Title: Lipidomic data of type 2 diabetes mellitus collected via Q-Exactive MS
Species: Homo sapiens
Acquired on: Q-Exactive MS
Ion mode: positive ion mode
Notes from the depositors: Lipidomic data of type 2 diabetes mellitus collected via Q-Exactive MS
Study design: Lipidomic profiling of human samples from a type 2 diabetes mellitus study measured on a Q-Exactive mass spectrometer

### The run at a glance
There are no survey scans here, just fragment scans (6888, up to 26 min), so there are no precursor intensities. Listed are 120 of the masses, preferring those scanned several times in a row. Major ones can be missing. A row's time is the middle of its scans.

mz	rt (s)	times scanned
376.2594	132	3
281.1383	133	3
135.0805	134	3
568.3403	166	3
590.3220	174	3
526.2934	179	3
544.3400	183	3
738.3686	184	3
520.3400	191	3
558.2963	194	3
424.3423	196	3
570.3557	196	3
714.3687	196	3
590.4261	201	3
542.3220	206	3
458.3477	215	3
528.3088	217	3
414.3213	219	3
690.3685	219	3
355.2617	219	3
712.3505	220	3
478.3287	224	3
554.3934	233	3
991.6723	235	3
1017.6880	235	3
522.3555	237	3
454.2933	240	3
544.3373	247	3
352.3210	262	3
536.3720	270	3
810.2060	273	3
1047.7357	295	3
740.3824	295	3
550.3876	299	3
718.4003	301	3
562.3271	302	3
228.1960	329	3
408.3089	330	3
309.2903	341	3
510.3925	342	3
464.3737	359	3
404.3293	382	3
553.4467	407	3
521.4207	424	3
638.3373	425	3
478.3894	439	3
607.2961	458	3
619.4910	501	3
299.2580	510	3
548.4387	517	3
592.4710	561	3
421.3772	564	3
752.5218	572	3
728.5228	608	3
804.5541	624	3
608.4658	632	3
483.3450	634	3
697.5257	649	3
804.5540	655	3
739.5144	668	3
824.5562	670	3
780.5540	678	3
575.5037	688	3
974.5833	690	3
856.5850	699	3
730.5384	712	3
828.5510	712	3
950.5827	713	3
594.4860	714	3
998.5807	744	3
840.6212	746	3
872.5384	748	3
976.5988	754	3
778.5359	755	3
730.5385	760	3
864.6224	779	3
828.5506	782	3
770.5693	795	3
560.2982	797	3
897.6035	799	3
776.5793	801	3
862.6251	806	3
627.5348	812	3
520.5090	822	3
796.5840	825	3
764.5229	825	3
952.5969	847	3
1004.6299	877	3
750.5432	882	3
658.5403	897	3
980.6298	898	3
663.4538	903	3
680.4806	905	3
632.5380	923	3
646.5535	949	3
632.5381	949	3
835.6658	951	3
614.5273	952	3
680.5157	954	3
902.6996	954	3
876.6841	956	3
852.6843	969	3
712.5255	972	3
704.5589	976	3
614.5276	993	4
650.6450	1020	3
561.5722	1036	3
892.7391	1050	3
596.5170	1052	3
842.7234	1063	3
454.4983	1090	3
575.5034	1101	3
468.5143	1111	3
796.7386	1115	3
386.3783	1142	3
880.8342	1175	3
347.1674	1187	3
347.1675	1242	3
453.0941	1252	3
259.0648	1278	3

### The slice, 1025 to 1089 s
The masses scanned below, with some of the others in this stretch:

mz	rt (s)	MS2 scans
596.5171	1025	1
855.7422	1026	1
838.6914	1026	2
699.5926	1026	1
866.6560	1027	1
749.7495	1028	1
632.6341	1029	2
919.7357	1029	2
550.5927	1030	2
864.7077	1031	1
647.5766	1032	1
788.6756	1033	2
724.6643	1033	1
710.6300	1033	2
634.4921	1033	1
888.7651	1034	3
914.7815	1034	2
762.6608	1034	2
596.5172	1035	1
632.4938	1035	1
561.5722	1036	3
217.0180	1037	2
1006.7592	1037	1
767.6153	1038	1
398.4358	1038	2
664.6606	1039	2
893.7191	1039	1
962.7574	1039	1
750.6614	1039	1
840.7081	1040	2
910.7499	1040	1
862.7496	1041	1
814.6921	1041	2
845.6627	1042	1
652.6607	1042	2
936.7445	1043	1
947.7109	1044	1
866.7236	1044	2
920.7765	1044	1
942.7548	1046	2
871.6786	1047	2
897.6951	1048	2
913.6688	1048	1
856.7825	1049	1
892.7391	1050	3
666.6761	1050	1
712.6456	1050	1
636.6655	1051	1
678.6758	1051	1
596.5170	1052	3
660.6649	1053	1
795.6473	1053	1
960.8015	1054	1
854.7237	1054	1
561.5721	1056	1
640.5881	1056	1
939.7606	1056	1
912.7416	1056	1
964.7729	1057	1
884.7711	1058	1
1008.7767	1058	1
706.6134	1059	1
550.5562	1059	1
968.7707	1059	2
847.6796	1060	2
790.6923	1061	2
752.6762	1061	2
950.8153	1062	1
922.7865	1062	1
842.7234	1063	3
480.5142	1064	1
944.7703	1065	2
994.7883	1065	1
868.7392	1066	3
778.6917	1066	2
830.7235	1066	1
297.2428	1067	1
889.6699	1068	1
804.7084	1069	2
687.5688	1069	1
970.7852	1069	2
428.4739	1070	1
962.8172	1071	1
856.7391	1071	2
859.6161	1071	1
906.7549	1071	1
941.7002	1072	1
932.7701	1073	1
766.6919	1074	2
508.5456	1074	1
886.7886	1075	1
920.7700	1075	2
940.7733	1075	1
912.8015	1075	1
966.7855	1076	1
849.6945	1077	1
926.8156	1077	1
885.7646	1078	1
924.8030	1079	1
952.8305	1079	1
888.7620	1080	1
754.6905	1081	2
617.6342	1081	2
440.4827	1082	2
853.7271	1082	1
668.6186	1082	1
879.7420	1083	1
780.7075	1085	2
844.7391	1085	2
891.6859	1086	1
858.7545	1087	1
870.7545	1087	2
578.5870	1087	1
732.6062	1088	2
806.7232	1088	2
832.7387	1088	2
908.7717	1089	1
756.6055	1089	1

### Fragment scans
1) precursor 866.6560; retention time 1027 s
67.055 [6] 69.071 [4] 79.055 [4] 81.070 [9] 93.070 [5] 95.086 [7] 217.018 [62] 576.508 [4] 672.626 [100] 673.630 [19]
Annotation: By mass alone: 95.086 C7H11+, 93.070 C7H9+, 81.070 C6H9+, 67.055 C5H7+.

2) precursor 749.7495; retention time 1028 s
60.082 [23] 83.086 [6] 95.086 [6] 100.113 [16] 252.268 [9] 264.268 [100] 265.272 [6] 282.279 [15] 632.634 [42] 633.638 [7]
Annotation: Best ion formula, uncertain: C48H97N2O3+.

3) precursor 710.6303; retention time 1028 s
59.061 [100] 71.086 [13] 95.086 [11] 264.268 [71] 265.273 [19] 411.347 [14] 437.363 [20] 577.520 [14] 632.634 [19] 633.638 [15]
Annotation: Ion formula C43H84NO6+; adduct and structure open.

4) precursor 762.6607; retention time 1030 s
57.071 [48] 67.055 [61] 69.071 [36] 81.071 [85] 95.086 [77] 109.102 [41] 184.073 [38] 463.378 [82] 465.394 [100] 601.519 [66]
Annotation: triacylglycerol; TG 44:3; C47H84O6; [M+NH4]+.
Fragment ions: 57.071 C4H9+; 67.055 C5H7+; 69.071 C5H9+; 81.071 C6H9+; 95.086 C7H11+; 109.102 C8H13+; 465.394 C29H53O4+

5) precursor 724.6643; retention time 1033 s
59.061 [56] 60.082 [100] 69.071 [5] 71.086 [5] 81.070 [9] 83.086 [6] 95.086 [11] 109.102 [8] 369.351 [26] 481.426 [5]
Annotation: By mass alone: 109.102 C8H13+, 95.086 C7H11+, 83.086 C6H11+, 81.070 C6H9+, 71.086 C5H11+.

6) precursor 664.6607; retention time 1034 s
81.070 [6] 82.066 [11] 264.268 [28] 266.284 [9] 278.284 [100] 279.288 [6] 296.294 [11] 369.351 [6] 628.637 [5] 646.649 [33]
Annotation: Ion formula C43H86NO3+; adduct and structure open.

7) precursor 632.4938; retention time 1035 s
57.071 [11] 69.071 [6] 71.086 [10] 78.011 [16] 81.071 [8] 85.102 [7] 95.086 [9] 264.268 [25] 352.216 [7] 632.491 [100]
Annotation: By mass alone: 95.086 C7H11+, 85.102 C6H13+, 81.071 C6H9+, 71.086 C5H11+, 69.071 C5H9+.

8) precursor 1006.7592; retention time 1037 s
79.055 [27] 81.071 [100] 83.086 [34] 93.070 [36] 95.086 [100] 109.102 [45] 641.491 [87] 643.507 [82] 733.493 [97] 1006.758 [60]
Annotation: By mass alone: 109.102 C8H13+, 95.086 C7H11+, 93.070 C7H9+, 83.086 C6H11+, 81.071 C6H9+, 79.055 C6H7+.

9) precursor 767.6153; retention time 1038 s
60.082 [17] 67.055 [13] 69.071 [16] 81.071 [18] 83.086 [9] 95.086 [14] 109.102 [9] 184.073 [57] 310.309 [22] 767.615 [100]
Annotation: Appears at about the same time as scan 4, and together they fit one molecule, C47H84O6, as [M+NH4]+ there and [M+Na]+ here. From this scan alone: By mass alone: 109.102 C8H13+, 95.086 C7H11+, 83.086 C6H11+, 81.071 C6H9+, 67.055 C5H7+.

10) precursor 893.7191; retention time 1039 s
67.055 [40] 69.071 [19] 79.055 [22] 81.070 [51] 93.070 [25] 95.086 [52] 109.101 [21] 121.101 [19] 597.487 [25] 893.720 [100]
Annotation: Ion C55H98NaO7+, likely [M+Na]+ of C55H98O7; structure open.
Fragment ions: 67.055 C5H7+; 69.071 C5H9+; 79.055 C6H7+; 81.070 C6H9+; 93.070 C7H9+; 95.086 C7H11+; 109.101 C8H13+; 121.101 C9H13+; 597.487 C37H66NaO4+; 893.720 C55H98NaO7+ (precursor)

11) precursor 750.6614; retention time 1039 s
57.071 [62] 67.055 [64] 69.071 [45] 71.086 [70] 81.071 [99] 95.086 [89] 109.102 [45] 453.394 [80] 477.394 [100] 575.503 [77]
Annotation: Ion formula C46H88NO6+; adduct and structure open.
Fragment ions: 57.071 C4H9+; 67.055 C5H7+; 69.071 C5H9+; 71.086 C5H11+; 81.071 C6H9+; 95.086 C7H11+; 109.102 C8H13+

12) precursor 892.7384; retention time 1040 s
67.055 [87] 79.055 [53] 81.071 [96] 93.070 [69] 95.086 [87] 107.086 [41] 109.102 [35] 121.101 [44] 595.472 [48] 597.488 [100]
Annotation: Level 3: TG 54:8 | C57H94O6 | [M+NH4]+.
Fragment ions: 67.055 C5H7+; 79.055 C6H7+; 81.071 C6H9+; 93.070 C7H9+; 95.086 C7H11+; 107.086 C8H11+; 109.102 C8H13+; 121.101 C9H13+

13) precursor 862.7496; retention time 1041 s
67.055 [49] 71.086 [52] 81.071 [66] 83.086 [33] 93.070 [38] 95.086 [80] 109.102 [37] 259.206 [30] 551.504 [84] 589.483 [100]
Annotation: Best ion formula, uncertain: C53H100NO7+.
Fragment ions: 67.055 C5H7+; 71.086 C5H11+; 81.071 C6H9+; 83.086 C6H11+; 93.070 C7H9+; 95.086 C7H11+; 109.102 C8H13+; 259.206 C18H27O+; 551.504 C35H67O4+; 589.483 C37H65O5+

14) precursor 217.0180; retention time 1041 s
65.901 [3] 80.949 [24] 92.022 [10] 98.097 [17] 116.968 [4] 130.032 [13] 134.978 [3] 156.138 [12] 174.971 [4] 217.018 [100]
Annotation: Likely inorganic or metal-containing ion. This scan alone may not settle the call.

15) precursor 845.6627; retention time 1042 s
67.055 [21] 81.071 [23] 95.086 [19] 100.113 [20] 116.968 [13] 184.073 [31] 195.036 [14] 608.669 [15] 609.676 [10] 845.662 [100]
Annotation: By mass alone: 100.113 C6H14N+, 95.086 C7H11+, 81.071 C6H9+, 67.055 C5H7+.

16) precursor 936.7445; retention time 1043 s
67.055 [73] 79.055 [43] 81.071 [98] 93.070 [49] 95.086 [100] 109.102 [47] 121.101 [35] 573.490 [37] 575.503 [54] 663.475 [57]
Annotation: By mass alone: 121.101 C9H13+, 109.102 C8H13+, 95.086 C7H11+, 93.070 C7H9+, 81.071 C6H9+, 79.055 C6H7+, 67.055 C5H7+.

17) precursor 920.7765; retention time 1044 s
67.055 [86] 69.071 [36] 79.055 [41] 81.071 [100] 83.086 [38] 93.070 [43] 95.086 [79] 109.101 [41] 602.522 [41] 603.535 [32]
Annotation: By mass alone: 109.101 C8H13+, 95.086 C7H11+, 93.070 C7H9+, 83.086 C6H11+, 81.071 C6H9+, 79.055 C6H7+, 69.071 C5H9+, 67.055 C5H7+.

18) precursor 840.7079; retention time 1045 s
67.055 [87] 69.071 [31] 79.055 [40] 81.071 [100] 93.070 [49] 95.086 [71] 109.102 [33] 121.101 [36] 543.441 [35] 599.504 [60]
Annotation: triacylglycerol; TG 50:6; C53H90O6; [M+NH4]+. Sum composition; the individual chains are not resolved.
Fragment ions: 67.055 C5H7+; 69.071 C5H9+; 79.055 C6H7+; 81.071 C6H9+; 93.070 C7H9+; 95.086 C7H11+; 109.102 C8H13+; 121.101 C9H13+

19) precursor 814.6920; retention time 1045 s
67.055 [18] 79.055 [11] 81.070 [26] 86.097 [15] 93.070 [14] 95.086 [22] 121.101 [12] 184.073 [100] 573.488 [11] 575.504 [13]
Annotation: By mass alone: 121.101 C9H13+, 95.086 C7H11+, 93.070 C7H9+, 86.097 C5H12N+, 81.070 C6H9+, 79.055 C6H7+, 67.055 C5H7+.

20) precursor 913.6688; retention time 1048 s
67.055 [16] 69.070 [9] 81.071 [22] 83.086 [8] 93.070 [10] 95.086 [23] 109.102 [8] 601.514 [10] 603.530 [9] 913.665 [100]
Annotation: Elutes with scan 12, and together they fit one molecule, C57H94O6, as [M+NH4]+ there and [M+K]+ here. Going by this scan only: By mass alone: 109.102 C8H13+, 95.086 C7H11+, 93.070 C7H9+, 83.086 C6H11+, 81.071 C6H9+, 69.070 C5H9+, 67.055 C5H7+.

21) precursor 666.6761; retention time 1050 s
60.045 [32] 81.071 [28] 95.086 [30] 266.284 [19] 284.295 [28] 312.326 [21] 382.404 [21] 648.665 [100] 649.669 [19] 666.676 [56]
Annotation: Ion formula C43H88NO3+; adduct and structure open.

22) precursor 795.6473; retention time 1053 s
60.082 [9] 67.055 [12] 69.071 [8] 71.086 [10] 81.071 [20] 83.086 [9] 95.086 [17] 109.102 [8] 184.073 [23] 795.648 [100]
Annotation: By mass alone: 109.102 C8H13+, 95.086 C7H11+, 83.086 C6H11+, 81.071 C6H9+, 71.086 C5H11+, 69.071 C5H9+, 67.055 C5H7+.

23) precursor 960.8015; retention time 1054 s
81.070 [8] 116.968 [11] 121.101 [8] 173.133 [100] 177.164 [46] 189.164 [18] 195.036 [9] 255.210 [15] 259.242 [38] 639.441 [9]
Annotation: By mass alone: 173.133 C13H17+, 121.101 C9H13+, 81.070 C6H9+.

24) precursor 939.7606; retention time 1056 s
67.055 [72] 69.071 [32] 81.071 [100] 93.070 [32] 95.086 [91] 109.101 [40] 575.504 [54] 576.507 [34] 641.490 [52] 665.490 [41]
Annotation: By mass alone: 109.101 C8H13+, 95.086 C7H11+, 93.070 C7H9+, 81.071 C6H9+, 69.071 C5H9+, 67.055 C5H7+.

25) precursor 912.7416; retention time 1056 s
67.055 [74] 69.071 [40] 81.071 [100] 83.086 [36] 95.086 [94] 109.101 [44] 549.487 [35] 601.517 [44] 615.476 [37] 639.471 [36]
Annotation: By mass alone: 109.101 C8H13+, 95.086 C7H11+, 83.086 C6H11+, 81.071 C6H9+, 69.071 C5H9+, 67.055 C5H7+.

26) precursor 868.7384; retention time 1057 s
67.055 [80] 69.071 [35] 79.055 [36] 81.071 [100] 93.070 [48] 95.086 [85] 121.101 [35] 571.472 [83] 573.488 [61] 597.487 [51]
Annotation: Lipid: TG 52:6 (C55H94O6, [M+NH4]+). Only the total of carbons and double bonds is known.
Fragment ions: 67.055 C5H7+; 69.071 C5H9+; 79.055 C6H7+; 81.071 C6H9+; 93.070 C7H9+; 95.086 C7H11+; 121.101 C9H13+

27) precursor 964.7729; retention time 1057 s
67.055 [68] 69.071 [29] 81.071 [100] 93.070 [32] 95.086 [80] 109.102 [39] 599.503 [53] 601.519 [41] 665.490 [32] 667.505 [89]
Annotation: By mass alone: 109.102 C8H13+, 95.086 C7H11+, 93.070 C7H9+, 81.071 C6H9+, 69.071 C5H9+, 67.055 C5H7+.

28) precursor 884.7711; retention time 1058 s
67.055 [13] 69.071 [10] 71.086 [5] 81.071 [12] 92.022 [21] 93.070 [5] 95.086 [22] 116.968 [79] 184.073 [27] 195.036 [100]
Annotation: Ion formula C56H102NO6+; adduct and structure open. This scan alone may not settle the call. Much of the strong signal is not assigned to this ion.

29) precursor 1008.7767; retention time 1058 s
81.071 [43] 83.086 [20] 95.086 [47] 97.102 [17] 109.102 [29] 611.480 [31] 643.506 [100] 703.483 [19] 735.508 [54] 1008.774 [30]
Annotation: By mass alone: 109.102 C8H13+, 97.102 C7H13+, 95.086 C7H11+, 83.086 C6H11+, 81.071 C6H9+.

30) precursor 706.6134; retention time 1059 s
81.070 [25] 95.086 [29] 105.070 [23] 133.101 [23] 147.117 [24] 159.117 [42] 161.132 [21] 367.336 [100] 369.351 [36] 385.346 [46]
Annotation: Ion formula C47H80NO3+; adduct and structure open. Likely class: Steroids and steroid derivatives.
Fragment ions: 81.070 C6H9+; 95.086 C7H11+; 105.070 C8H9+; 133.101 C10H13+; 147.117 C11H15+; 159.117 C12H15+; 161.132 C12H17+

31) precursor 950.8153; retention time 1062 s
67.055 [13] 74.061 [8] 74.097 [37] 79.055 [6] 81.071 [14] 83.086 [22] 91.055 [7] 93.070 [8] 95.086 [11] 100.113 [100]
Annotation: Best ion formula, uncertain: C61H108NO6+.
Fragment ions: 67.055 C5H7+; 79.055 C6H7+; 81.071 C6H9+; 83.086 C6H11+; 91.055 C7H7+; 93.070 C7H9+; 95.086 C7H11+

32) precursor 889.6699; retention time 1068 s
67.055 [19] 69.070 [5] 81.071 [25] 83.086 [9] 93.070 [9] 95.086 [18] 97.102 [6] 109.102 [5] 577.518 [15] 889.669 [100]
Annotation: Appears at about the same time as scan 26, and the two masses fit one molecule, C55H94O6, as [M+NH4]+ there and [M+K]+ here. The ion is then C55H94KO6+.
Fragment ions: 67.055 C5H7+; 69.070 C5H9+; 81.071 C6H9+; 83.086 C6H11+; 93.070 C7H9+; 95.086 C7H11+; 97.102 C7H13+; 109.102 C8H13+; 889.669 C55H94KO6+ (precursor)

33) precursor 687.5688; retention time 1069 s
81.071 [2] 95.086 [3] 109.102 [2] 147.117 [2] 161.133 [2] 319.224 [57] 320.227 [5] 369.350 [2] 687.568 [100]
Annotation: Best ion formula, uncertain: C45H76NaO3+.

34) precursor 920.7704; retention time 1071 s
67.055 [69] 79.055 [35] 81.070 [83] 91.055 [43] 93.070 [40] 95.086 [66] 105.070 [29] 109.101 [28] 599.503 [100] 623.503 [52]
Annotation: Lipid: TG 56:8 (C59H98O6, [M+NH4]+).
Fragment ions: 67.055 C5H7+; 79.055 C6H7+; 81.070 C6H9+; 91.055 C7H7+; 93.070 C7H9+; 95.086 C7H11+; 105.070 C8H9+; 109.101 C8H13+

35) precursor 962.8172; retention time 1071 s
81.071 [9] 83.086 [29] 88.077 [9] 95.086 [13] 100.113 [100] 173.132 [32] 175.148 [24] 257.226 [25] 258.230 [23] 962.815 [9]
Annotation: By mass alone: 100.113 C6H14N+, 95.086 C7H11+, 88.077 C4H10NO+, 83.086 C6H11+, 81.071 C6H9+.

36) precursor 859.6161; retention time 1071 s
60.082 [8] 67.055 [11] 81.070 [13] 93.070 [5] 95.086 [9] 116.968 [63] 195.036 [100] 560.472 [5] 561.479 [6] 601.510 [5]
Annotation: By mass alone: 95.086 C7H11+, 93.070 C7H9+, 81.070 C6H9+, 67.055 C5H7+.

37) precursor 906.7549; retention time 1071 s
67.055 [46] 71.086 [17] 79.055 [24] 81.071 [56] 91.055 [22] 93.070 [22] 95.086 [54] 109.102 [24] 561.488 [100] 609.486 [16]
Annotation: Ion formula C58H100NO6+; adduct and structure open. Likely class: Glycerolipids.
Fragment ions: 67.055 C5H7+; 71.086 C5H11+; 79.055 C6H7+; 81.071 C6H9+; 91.055 C7H7+; 93.070 C7H9+; 95.086 C7H11+; 109.102 C8H13+

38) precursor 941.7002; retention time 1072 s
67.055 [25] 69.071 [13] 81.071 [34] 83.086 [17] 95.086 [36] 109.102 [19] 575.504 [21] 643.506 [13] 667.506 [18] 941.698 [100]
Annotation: Appears at about the same time as scan 34, and the two masses fit one molecule, C59H98O6, as [M+NH4]+ there and [M+K]+ here. From this scan alone: By mass alone: 109.102 C8H13+, 95.086 C7H11+, 83.086 C6H11+, 81.071 C6H9+, 69.071 C5H9+, 67.055 C5H7+.

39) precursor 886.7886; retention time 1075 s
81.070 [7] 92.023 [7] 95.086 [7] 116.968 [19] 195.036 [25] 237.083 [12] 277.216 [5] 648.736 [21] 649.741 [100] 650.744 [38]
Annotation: Best ion formula, uncertain: C56H104NO6+. This scan alone may not settle the call.

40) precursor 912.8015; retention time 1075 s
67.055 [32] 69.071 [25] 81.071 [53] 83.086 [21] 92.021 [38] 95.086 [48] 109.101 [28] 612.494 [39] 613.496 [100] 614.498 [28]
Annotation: Best ion formula, uncertain: C58H106NO6+.
Fragment ions: 67.055 C5H7+; 69.071 C5H9+; 81.071 C6H9+; 83.086 C6H11+; 95.086 C7H11+; 109.101 C8H13+

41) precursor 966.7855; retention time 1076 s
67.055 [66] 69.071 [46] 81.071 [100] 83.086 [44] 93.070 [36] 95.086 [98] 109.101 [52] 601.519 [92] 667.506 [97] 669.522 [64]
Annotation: By mass alone: 109.101 C8H13+, 95.086 C7H11+, 93.070 C7H9+, 83.086 C6H11+, 81.071 C6H9+, 69.071 C5H9+, 67.055 C5H7+.

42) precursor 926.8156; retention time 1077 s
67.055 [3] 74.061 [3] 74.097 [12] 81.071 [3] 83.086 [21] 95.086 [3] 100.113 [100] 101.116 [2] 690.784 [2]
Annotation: Best ion formula, uncertain: C59H108NO6+.
Fragment ions: 83.086 C6H11+

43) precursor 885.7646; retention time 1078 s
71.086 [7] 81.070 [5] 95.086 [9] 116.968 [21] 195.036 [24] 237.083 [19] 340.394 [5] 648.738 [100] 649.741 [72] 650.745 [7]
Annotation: Best ion formula, uncertain: C55H101N2O6+. This ion alone may not settle the call.

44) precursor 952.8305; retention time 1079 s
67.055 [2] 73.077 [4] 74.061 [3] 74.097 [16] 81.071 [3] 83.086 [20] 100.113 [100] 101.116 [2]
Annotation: Best ion formula, uncertain: C61H110NO6+.
Fragment ions: 83.086 C6H11+

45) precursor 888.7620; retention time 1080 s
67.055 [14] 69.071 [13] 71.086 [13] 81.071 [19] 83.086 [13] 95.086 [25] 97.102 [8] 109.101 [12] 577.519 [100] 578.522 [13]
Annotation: Ion formula C55H102NO7+; adduct and structure open.

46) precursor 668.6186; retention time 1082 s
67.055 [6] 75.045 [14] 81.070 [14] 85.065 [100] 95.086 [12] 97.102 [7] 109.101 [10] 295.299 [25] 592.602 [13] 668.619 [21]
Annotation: Best ion formula, uncertain: C41H82NO5+.
Fragment ions: 67.055 C5H7+; 75.045 C3H7O2+; 81.070 C6H9+; 85.065 C5H9O+; 95.086 C7H11+; 97.102 C7H13+; 109.101 C8H13+; 668.619 C41H82NO5+ (precursor)

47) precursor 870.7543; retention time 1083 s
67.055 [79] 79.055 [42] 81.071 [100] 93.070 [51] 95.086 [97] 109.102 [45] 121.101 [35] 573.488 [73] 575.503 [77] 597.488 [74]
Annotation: Lipid: TG 52:5 (C55H96O6, [M+NH4]+).
Fragment ions: 67.055 C5H7+; 79.055 C6H7+; 81.071 C6H9+; 93.070 C7H9+; 95.086 C7H11+; 109.102 C8H13+; 121.101 C9H13+

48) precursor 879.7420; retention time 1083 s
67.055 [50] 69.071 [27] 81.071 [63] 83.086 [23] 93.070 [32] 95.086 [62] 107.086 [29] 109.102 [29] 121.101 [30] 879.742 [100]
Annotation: Ion C55H100NaO6+, likely [M+Na]+ of C55H100O6; structure open. Likely class: Glycerolipids.
Fragment ions: 67.055 C5H7+; 69.071 C5H9+; 81.071 C6H9+; 83.086 C6H11+; 93.070 C7H9+; 95.086 C7H11+; 107.086 C8H11+; 109.102 C8H13+; 121.101 C9H13+; 879.742 C55H100NaO6+ (precursor)

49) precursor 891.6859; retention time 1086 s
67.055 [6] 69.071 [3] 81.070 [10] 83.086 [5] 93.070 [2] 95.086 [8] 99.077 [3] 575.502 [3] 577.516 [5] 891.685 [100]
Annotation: Elutes with scan 47, and together they fit one molecule, C55H96O6, as [M+NH4]+ there and [M+K]+ here. The ion is then C55H96KO6+.
Fragment ions: 67.055 C5H7+; 69.071 C5H9+; 81.070 C6H9+; 83.086 C6H11+; 93.070 C7H9+; 95.086 C7H11+; 891.685 C55H96KO6+ (precursor)

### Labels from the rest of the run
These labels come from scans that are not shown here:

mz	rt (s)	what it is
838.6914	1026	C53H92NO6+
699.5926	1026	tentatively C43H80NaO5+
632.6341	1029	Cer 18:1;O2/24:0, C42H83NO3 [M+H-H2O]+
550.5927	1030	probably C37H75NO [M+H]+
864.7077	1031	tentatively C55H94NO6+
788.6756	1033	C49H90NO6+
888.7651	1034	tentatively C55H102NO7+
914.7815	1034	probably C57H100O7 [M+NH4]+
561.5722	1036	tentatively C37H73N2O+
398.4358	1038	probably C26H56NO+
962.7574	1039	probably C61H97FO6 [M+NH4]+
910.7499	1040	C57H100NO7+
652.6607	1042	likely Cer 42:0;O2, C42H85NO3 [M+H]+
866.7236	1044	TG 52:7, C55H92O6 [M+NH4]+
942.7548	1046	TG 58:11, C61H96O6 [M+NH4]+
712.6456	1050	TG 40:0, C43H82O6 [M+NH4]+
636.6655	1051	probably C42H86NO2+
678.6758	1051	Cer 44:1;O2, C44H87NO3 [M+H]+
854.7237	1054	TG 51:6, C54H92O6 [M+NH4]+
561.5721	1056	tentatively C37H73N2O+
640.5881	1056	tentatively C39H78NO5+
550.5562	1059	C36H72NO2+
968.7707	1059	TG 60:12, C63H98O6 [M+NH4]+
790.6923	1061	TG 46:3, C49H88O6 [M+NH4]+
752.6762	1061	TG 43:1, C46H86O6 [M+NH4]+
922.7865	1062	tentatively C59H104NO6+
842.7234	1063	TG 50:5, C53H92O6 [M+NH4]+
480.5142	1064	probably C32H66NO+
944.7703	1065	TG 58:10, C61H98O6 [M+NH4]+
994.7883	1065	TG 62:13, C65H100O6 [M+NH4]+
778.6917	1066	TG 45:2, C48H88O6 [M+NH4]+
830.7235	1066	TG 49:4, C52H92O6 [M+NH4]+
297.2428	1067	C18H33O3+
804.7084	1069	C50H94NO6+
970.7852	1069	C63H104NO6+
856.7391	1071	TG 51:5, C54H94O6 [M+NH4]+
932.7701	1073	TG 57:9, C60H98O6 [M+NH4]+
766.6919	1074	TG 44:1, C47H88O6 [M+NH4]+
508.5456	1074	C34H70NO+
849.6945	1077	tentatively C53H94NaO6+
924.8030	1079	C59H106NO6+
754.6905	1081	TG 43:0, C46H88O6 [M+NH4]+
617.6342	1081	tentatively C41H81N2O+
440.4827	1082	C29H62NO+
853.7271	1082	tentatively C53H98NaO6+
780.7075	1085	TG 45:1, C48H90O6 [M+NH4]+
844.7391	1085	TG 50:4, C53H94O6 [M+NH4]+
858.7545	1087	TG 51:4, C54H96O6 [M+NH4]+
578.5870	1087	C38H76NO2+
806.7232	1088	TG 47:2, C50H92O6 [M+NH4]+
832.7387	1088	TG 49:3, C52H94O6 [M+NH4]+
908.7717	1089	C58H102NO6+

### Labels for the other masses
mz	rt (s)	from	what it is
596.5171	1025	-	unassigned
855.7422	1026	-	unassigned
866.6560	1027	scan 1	unassigned
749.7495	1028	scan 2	tentatively C48H97N2O3+
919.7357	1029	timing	probably [M+Na]+ of the molecule that gives 914.7815 (C57H100O7)
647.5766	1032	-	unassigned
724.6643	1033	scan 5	unassigned
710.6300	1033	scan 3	probably C43H84NO6+
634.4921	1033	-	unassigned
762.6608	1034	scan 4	TG 44:3, C47H84O6 [M+NH4]+
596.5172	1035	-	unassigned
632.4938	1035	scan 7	unassigned
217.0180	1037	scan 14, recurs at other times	probably an inorganic or metal-containing ion (perhaps background, or a peak's tail)
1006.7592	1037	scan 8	unassigned
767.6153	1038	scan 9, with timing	probably [M+Na]+ of the molecule that gives 762.6608 (TG 44:3)
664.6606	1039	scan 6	probably C43H86NO3+
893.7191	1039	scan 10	probably C55H98O7 [M+Na]+
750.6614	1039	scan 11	C46H88NO6+
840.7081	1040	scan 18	TG 50:6, C53H90O6 [M+NH4]+
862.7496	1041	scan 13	tentatively C53H100NO7+
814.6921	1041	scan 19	unassigned
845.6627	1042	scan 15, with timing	probably [M+Na]+ of the molecule that gives 840.7081 (TG 50:6)
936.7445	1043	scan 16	unassigned
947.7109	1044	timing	probably [M+Na]+ of the molecule that gives 942.7548 (TG 58:11)
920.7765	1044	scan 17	unassigned
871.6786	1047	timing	probably [M+Na]+ of the molecule that gives 866.7236 (TG 52:7)
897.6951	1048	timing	probably [M+Na]+ of the molecule that gives 892.7391 (TG 54:8)
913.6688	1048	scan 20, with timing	probably [M+K]+ of the molecule that gives 892.7391 (TG 54:8)
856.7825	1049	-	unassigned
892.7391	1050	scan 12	TG 54:8, C57H94O6 [M+NH4]+
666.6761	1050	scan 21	probably C43H88NO3+
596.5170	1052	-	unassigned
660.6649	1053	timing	probably [M+H-H2O]+ of the molecule that gives 678.6758 (Cer 44:1;O2)
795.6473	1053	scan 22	unassigned
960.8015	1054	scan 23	unassigned
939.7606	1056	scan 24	unassigned
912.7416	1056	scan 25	unassigned
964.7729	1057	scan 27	unassigned
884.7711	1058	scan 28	probably C56H102NO6+ (the spectrum may be mixed)
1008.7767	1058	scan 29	unassigned
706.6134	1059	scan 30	C47H80NO3+
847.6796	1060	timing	probably [M+Na]+ of the molecule that gives 842.7234 (TG 50:5)
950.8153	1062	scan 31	tentatively C61H108NO6+
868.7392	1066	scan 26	TG 52:6, C55H94O6 [M+NH4]+
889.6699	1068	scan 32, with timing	probably [M+K]+ of the molecule that gives 868.7392 (TG 52:6)
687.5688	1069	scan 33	tentatively C45H76NaO3+
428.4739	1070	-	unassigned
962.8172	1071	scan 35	unassigned
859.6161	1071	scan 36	unassigned
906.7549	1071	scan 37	C58H100NO6+
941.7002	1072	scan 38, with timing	probably [M+K]+ of the molecule that gives 920.7700 (TG 56:8)
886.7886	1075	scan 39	tentatively C56H104NO6+
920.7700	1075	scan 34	TG 56:8, C59H98O6 [M+NH4]+
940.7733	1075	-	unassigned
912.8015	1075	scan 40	tentatively C58H106NO6+
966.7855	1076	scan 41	unassigned
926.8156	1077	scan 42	tentatively C59H108NO6+
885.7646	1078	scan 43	tentatively C55H101N2O6+
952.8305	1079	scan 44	tentatively C61H110NO6+
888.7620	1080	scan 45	probably C55H102NO7+
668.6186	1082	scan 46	tentatively C41H82NO5+
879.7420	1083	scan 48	probably C55H100O6 [M+Na]+
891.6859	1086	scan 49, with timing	probably [M+K]+ of the molecule that gives 870.7545 (TG 52:5)
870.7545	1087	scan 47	TG 52:5, C55H96O6 [M+NH4]+
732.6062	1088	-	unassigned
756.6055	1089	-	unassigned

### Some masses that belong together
- At 1034 s, 2 masses probably come from one molecule, C57H100O7: 914.7815 [M+NH4]+ and 919.7357 [M+Na]+.
- At 1034 s, 2 masses probably come from one molecule, TG 44:3 (C47H84O6): 762.6608 [M+NH4]+ and 767.6153 [M+Na]+.
- At 1040 s, 2 masses probably come from one molecule, TG 50:6 (C53H90O6): 840.7081 [M+NH4]+ and 845.6627 [M+Na]+.
- At 1044 s, 2 masses probably come from one molecule, TG 52:7 (C55H92O6): 866.7236 [M+NH4]+ and 871.6786 [M+Na]+.
- At 1046 s, 2 masses probably come from one molecule, TG 58:11 (C61H96O6): 942.7548 [M+NH4]+ and 947.7109 [M+Na]+.
- At 1050 s, 3 masses probably come from one molecule, TG 54:8 (C57H94O6): 892.7391 [M+NH4]+, 897.6951 [M+Na]+ and 913.6688 [M+K]+.
- At 1051 s, 2 masses probably come from one molecule, Cer 44:1;O2 (C44H87NO3): 678.6758 [M+H]+ and 660.6649 [M+H-H2O]+.
- At 1063 s, 2 masses probably come from one molecule, TG 50:5 (C53H92O6): 842.7234 [M+NH4]+ and 847.6796 [M+Na]+.
- At 1066 s, 2 masses probably come from one molecule, TG 52:6 (C55H94O6): 868.7392 [M+NH4]+ and 889.6699 [M+K]+.
- At 1075 s, 2 masses probably come from one molecule, TG 56:8 (C59H98O6): 920.7700 [M+NH4]+ and 941.7002 [M+K]+.
- At 1087 s, 2 masses probably come from one molecule, TG 52:5 (C55H96O6): 870.7545 [M+NH4]+ and 891.6859 [M+K]+.